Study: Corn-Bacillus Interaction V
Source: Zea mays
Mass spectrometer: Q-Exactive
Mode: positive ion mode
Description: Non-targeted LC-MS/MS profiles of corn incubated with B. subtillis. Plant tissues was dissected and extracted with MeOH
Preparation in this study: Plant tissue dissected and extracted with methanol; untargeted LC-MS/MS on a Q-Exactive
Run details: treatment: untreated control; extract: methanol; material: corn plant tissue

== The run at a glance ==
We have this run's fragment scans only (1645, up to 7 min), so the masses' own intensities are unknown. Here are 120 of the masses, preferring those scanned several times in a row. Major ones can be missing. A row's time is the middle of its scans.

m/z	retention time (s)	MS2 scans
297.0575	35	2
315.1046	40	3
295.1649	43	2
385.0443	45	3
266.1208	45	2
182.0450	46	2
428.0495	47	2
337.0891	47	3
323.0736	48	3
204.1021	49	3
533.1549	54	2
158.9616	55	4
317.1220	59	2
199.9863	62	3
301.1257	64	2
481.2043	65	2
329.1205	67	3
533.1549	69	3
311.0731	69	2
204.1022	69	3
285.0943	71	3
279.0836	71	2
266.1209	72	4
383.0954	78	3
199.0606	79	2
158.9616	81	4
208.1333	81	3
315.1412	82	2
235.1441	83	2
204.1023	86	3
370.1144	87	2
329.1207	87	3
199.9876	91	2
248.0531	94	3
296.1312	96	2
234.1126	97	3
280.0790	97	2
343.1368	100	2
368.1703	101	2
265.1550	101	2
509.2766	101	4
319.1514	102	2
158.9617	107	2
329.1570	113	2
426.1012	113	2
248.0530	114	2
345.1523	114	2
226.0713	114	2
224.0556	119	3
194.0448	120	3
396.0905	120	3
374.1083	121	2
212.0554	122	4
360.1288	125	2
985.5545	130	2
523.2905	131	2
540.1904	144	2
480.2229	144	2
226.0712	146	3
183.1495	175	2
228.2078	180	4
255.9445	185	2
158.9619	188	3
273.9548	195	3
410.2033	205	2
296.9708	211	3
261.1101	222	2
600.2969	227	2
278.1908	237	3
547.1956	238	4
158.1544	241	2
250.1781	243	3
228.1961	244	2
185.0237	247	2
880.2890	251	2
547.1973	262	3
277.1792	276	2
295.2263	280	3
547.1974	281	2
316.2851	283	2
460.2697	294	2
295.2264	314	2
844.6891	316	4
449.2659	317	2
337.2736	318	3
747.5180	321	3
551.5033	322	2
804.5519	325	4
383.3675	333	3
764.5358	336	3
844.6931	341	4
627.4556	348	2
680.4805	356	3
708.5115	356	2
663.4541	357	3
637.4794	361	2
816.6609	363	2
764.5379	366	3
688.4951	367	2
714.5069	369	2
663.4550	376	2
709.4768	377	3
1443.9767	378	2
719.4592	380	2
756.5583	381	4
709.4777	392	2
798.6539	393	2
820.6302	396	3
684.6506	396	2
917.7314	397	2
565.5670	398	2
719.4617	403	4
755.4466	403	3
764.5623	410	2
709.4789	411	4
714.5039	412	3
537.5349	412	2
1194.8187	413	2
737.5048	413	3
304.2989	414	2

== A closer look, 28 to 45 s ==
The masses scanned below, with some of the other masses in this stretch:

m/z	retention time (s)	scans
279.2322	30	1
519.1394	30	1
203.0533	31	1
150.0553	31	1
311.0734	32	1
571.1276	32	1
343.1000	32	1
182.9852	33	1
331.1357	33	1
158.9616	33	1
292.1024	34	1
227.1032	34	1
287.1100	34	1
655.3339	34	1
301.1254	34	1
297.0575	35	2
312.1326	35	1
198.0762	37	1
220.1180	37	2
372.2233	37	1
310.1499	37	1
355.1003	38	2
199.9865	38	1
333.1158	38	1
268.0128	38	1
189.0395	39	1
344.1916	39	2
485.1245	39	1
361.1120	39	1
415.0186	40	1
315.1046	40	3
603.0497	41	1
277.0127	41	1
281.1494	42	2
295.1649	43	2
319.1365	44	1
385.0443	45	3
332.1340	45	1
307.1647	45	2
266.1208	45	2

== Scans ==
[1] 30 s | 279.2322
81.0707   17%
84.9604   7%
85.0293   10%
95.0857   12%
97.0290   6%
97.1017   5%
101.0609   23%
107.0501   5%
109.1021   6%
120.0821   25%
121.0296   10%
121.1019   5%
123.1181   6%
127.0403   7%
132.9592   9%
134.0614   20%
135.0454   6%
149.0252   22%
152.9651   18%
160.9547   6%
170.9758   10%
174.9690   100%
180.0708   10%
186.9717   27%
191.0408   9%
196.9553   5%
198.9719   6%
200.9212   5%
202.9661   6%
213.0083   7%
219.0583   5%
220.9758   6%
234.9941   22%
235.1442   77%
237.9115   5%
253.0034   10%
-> Low-mass fragments fit 109.1021 C8H13+, 107.0501 C7H7O+, 97.1017 C7H13+, 97.0290 C5H5O2+, 95.0857 C7H11+, 85.0293 C4H5O2+, 81.0707 C6H9+. No formula scored well. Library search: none.

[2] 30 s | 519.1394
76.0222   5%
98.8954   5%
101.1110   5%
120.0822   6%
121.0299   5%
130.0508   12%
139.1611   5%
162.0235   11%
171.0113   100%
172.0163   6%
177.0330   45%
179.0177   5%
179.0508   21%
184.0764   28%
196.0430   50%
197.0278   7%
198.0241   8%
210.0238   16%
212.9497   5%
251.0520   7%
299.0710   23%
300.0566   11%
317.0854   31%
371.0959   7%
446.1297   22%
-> Ion C19H27N4O11S+, likely [M+H]+ of C19H26N4O11S; structure open. Estimated probability 0.78.
Peak assignments:
  300.0566 C8H14NO11+
  210.0238 C5H8NO8+
  198.0241 C4H8NO8+
  196.0430 C9H10NO2S+
  184.0764 C12H10NO+
  179.0508 C8H9N3S+•
  171.0113 C7H7O3S+
  130.0508 C5H8NO3+
  76.0222 C2H6NS+

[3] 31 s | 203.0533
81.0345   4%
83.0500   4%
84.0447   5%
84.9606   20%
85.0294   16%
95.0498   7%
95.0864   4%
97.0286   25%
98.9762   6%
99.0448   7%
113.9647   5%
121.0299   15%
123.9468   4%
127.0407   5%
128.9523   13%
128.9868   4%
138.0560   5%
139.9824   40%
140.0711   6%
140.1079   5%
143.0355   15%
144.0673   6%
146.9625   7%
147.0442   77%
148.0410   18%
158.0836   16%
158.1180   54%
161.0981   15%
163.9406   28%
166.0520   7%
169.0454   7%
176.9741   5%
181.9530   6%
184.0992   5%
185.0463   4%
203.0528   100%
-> Ion formula probably C6H12NaO6+. A better scan would help confirm this. Some main peaks are unassigned, so the spectrum may be mixed.

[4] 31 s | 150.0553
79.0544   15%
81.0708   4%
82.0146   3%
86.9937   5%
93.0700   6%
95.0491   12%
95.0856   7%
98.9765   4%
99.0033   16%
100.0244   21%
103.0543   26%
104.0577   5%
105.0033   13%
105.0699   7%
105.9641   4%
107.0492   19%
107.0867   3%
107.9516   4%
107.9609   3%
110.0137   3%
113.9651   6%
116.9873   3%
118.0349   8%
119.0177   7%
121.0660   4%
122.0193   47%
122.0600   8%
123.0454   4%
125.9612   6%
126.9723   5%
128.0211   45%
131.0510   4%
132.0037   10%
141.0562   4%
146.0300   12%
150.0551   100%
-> Composition C8H8NO2+; not identified further.

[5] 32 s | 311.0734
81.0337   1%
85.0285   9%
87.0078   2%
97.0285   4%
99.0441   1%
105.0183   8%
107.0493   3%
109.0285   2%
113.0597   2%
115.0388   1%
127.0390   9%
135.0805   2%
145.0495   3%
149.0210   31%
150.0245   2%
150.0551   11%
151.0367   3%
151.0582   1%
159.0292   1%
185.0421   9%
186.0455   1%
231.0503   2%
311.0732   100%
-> Ion formula probably C12H16NaO8+. May be an in-source fragment. Estimated probability 0.51.
Peak assignments:
  311.0732 C12H16NaO8+ (precursor)
  231.0503 C9H11O7+
  185.0421 C6H10NaO5+
  151.0367 C6H8NaO3+
  149.0210 C6H6NaO3+
  145.0495 C6H9O4+
  135.0805 C9H11O+
  127.0390 C6H7O3+
  113.0597 C6H9O2+
  109.0285 C6H5O2+
  107.0493 C7H7O+
  105.0183 C3H5O4+
  97.0285 C5H5O2+
  87.0078 C3H3O3+
  85.0285 C4H5O2+

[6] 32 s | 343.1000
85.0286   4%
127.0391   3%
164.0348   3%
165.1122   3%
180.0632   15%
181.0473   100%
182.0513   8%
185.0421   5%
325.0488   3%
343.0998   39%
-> Ion formula probably C13H20NaO9+. Estimated probability 0.65.
Peak assignments:
  343.0998 C13H20NaO9+ (precursor)
  185.0421 C6H10NaO5+
  181.0473 C7H10NaO4+

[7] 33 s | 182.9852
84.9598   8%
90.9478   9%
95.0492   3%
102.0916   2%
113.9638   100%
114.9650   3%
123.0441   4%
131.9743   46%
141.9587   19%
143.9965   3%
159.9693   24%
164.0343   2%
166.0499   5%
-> Likely inorganic or metal-containing ion. Estimated probability 0.80.

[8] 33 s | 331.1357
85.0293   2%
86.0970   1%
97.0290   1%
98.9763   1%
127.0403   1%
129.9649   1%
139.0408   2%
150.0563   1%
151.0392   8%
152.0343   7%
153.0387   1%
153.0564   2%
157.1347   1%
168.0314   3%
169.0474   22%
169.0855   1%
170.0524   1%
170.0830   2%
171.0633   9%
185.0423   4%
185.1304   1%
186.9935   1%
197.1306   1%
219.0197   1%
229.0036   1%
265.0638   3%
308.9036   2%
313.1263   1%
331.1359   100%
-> Ion formula probably C13H24NaO8+. Estimated probability 0.51.
Peak assignments:
  331.1359 C13H24NaO8+ (precursor)
  185.0423 C6H10NaO5+
  171.0633 C6H12NaO4+
  169.0474 C6H10NaO4+
  151.0392 C8H7O3+
  85.0293 C4H5O2+

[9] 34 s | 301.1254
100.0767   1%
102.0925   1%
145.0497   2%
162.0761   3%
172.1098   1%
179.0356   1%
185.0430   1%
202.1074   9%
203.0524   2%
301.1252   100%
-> Ion formula probably C12H22NaO7+. Another ion of the same compound would help confirm this.

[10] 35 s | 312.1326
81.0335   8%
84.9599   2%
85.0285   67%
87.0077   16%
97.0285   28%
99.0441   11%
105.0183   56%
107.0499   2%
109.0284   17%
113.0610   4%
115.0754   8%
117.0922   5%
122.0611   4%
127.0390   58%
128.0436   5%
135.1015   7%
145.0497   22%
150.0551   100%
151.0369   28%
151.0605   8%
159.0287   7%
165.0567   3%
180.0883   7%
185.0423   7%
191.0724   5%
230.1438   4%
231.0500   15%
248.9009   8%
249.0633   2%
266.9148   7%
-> Low-mass fragments fit 135.1015 C6H15O3+, 105.0183 C3H5O4+, 87.0077 C3H3O3+, 85.0285 C4H5O2+. No formula scored well. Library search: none.

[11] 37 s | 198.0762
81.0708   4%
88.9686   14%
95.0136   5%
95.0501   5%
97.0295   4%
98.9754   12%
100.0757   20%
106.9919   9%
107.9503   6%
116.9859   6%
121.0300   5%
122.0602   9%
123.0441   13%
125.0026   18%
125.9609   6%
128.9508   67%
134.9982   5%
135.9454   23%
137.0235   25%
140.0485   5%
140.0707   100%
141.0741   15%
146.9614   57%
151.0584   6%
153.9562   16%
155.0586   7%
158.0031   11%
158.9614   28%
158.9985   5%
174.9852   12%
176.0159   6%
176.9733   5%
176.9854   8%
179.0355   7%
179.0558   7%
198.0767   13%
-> Ion formula probably C9H12NO4+. Another ion of the same compound would help confirm this. Some main peaks are unassigned, so the spectrum may be mixed.

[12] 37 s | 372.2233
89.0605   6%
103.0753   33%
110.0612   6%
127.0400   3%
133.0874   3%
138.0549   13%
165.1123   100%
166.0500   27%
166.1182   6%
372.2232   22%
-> Tentative formulas, best first: C15H34NO9+, score 0.58. The first would be C15H30O9 as [M+NH4]+. If C15H34NO9+: assigned ions: 166.0500 C8H8NO3+, 165.1123 C7H17O4+, 103.0753 C5H11O2+, 89.0605 C4H9O2+. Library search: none.

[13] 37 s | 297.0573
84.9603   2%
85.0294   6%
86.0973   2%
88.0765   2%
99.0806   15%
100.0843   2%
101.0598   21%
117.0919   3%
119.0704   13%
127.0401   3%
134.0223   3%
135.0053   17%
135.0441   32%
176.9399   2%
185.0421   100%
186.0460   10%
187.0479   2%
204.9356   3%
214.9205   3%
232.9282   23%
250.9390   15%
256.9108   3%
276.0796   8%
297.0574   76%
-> Ion C11H14NaO8+, likely [M+Na]+ of C11H14O8; structure open. Estimated probability 0.78.
Peak assignments:
  297.0574 C11H14NaO8+ (precursor)
  185.0421 C6H10NaO5+
  135.0441 C8H7O2+
  135.0053 C5H4NaO3+
  119.0704 C5H11O3+
  101.0598 C5H9O2+
  99.0806 C6H11O+
  85.0294 C4H5O2+
Ranked candidates for C11H14O8 [M+Na]+:
  O=C(OC1OC(CO)C(O)C(O)C1O)c1ccco1 (in silico): 0.11
  Erigeroside, O=c1ccocc1OC1OC(CO)C(O)C(O)C1O: 0.05
  not listed: 0.84

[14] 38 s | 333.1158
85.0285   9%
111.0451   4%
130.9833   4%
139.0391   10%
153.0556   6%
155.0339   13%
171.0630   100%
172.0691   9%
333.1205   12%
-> Ion C12H22NaO9+, likely [M+Na]+ of C12H22O9; structure open. Estimated probability 0.80.
Peak assignments:
  171.0630 C6H12NaO4+
  155.0339 C7H7O4+
  153.0556 C8H9O3+
  139.0391 C7H7O3+
  111.0451 C6H7O2+
  85.0285 C4H5O2+

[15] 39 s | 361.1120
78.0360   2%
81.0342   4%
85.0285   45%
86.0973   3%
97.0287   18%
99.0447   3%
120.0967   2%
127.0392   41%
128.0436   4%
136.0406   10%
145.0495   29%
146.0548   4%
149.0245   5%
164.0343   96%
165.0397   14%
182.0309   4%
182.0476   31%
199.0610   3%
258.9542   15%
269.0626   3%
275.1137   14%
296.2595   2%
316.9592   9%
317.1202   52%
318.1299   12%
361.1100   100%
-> Ion C13H22NaO10+, likely [M+Na]+ of C13H22O10; structure open. Estimated probability 0.79.
Peak assignments:
  361.1100 C13H22NaO10+ (precursor)
  317.1202 C12H22NaO8+
  275.1137 C12H19O7+
  145.0495 C6H9O4+
  127.0392 C6H7O3+
  97.0287 C5H5O2+
  85.0285 C4H5O2+
  81.0342 C5H5O+
Ranked candidates for C13H22O10 [M+Na]+:
  CC(O)C(C)OC1OC(COC(=O)CC(=O)O)C(O)C(O)C1O (in silico): 0.14
  not listed: 0.86

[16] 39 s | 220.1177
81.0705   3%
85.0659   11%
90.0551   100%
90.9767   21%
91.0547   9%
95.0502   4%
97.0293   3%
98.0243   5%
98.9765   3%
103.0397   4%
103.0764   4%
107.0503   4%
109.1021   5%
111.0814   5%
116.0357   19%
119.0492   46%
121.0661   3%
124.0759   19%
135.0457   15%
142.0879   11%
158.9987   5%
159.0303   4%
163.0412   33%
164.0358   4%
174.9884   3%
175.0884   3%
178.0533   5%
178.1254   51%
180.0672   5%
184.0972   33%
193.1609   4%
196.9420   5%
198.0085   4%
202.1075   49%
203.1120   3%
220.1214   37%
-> Likely pantothenic acid, CC(C)(CO)C(O)C(=O)NCCC(=O)O (C9H17NO5, [M+H]+). Estimated probability 0.82.
Peak assignments:
  202.1075 C9H16NO4+
  184.0972 C9H14NO3+
  124.0759 C7H10NO+
  119.0492 C8H7O+
  111.0814 C7H11O+
  109.1021 C8H13+
  103.0764 C5H11O2+ from *C(O)C(C)(C)CO
  98.0243 C4H4NO2+
  95.0502 C6H7O+
  91.0547 C7H7+
  90.0551 C3H8NO2+
Ranked candidates for C9H17NO5 [M+H]+:
  pantothenic acid, CC(C)(CO)C(O)C(=O)NCCC(=O)O: 0.82
  not listed: 0.18

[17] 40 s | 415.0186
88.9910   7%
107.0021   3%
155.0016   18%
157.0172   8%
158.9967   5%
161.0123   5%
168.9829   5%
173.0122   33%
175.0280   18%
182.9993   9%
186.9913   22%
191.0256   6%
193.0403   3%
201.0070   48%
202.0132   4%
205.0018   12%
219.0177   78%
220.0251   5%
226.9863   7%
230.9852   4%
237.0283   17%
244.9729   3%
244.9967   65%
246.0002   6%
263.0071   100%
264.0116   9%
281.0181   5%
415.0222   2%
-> Likely metal adduct ion. Estimated probability 0.69.

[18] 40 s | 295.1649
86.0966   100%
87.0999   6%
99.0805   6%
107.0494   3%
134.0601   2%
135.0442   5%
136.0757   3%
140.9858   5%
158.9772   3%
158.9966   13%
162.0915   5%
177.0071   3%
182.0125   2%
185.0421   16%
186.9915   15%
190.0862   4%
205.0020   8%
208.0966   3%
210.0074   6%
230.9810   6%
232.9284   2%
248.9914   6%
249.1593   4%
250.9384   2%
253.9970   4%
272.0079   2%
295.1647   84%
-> Likely H-Leu-Tyr-OH, CC(C)CC(N)C(=O)NC(Cc1ccc(O)cc1)C(=O)O or a close isomer (C15H22N2O4, [M+H]+). A better scan would help confirm this. Estimated probability 0.70.
Peak assignments:
  295.1647 C15H23N2O4+ (precursor)
  162.0915 C10H12NO+
  135.0442 C8H7O2+
  99.0805 C6H11O+
  86.0966 C5H12N+
Ranked candidates for C15H22N2O4 [M+H]+:
  H-Leu-Tyr-OH, CC(C)CC(N)C(=O)NC(Cc1ccc(O)cc1)C(=O)O: 0.15
  Ile-Tyr, CCC(C)C(N)C(=O)NC(Cc1ccc(O)cc1)C(=O)O: 0.10
  not listed: 0.75

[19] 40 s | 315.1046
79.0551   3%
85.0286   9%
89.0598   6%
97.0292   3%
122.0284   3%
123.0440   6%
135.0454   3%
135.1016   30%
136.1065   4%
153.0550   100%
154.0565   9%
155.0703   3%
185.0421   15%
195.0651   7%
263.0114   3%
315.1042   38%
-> Ion formula probably C12H20NaO8+. A better scan would help confirm this. Estimated probability 0.72.
Peak assignments:
  315.1042 C12H20NaO8+ (precursor)
  195.0651 C10H11O4+
  185.0421 C6H10NaO5+
  153.0550 C8H9O3+
  135.1016 C6H15O3+
  123.0440 C7H7O2+
  89.0598 C4H9O2+
  85.0286 C4H5O2+

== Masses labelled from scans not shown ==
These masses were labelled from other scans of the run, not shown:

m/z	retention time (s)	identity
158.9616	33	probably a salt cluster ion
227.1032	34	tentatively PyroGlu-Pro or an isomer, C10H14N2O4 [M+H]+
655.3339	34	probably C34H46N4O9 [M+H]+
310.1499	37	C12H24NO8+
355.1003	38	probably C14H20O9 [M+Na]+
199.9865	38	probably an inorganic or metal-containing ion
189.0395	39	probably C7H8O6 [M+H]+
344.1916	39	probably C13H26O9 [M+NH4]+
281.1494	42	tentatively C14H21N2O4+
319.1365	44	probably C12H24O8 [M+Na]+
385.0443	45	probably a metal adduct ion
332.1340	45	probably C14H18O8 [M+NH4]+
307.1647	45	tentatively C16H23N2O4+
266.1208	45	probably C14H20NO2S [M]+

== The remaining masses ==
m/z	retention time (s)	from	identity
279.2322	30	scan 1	unknown
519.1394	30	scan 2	probably C19H26N4O11S [M+H]+
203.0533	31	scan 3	tentatively C6H12NaO6+ (the spectrum may be mixed)
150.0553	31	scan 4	probably C8H8NO2+
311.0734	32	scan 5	tentatively C12H16NaO8+
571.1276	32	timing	probably [2M+Na]+ of the molecule that gives 297.0575 (C11H14O8)
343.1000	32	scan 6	tentatively C13H20NaO9+
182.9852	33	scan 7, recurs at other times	probably an inorganic or metal-containing ion (perhaps background, or a peak's tail)
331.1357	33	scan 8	tentatively C13H24NaO8+
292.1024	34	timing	probably [M+NH4]+ of the molecule that gives 297.0575 (C11H14O8)
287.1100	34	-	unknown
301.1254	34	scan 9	tentatively C12H22NaO7+
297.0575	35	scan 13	probably C11H14O8 [M+Na]+
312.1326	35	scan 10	unknown
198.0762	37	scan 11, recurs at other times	tentatively C9H12NO4+ (the spectrum may be mixed) (perhaps background, or a peak's tail)
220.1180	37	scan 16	likely pantothenic acid, C9H17NO5 [M+H]+
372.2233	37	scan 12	unknown
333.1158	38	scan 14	probably C12H22O9 [M+Na]+
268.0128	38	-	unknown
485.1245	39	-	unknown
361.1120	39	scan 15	probably C13H22O10 [M+Na]+
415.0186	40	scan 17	probably a metal adduct ion
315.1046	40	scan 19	tentatively C12H20NaO8+
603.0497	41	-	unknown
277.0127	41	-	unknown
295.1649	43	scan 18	likely H-Leu-Tyr-OH or an isomer, C15H22N2O4 [M+H]+

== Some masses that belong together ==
- At 35 s, 3 masses probably come from one molecule, C11H14O8: 297.0575 [M+Na]+, 292.1024 [M+NH4]+ and 571.1276 [2M+Na]+.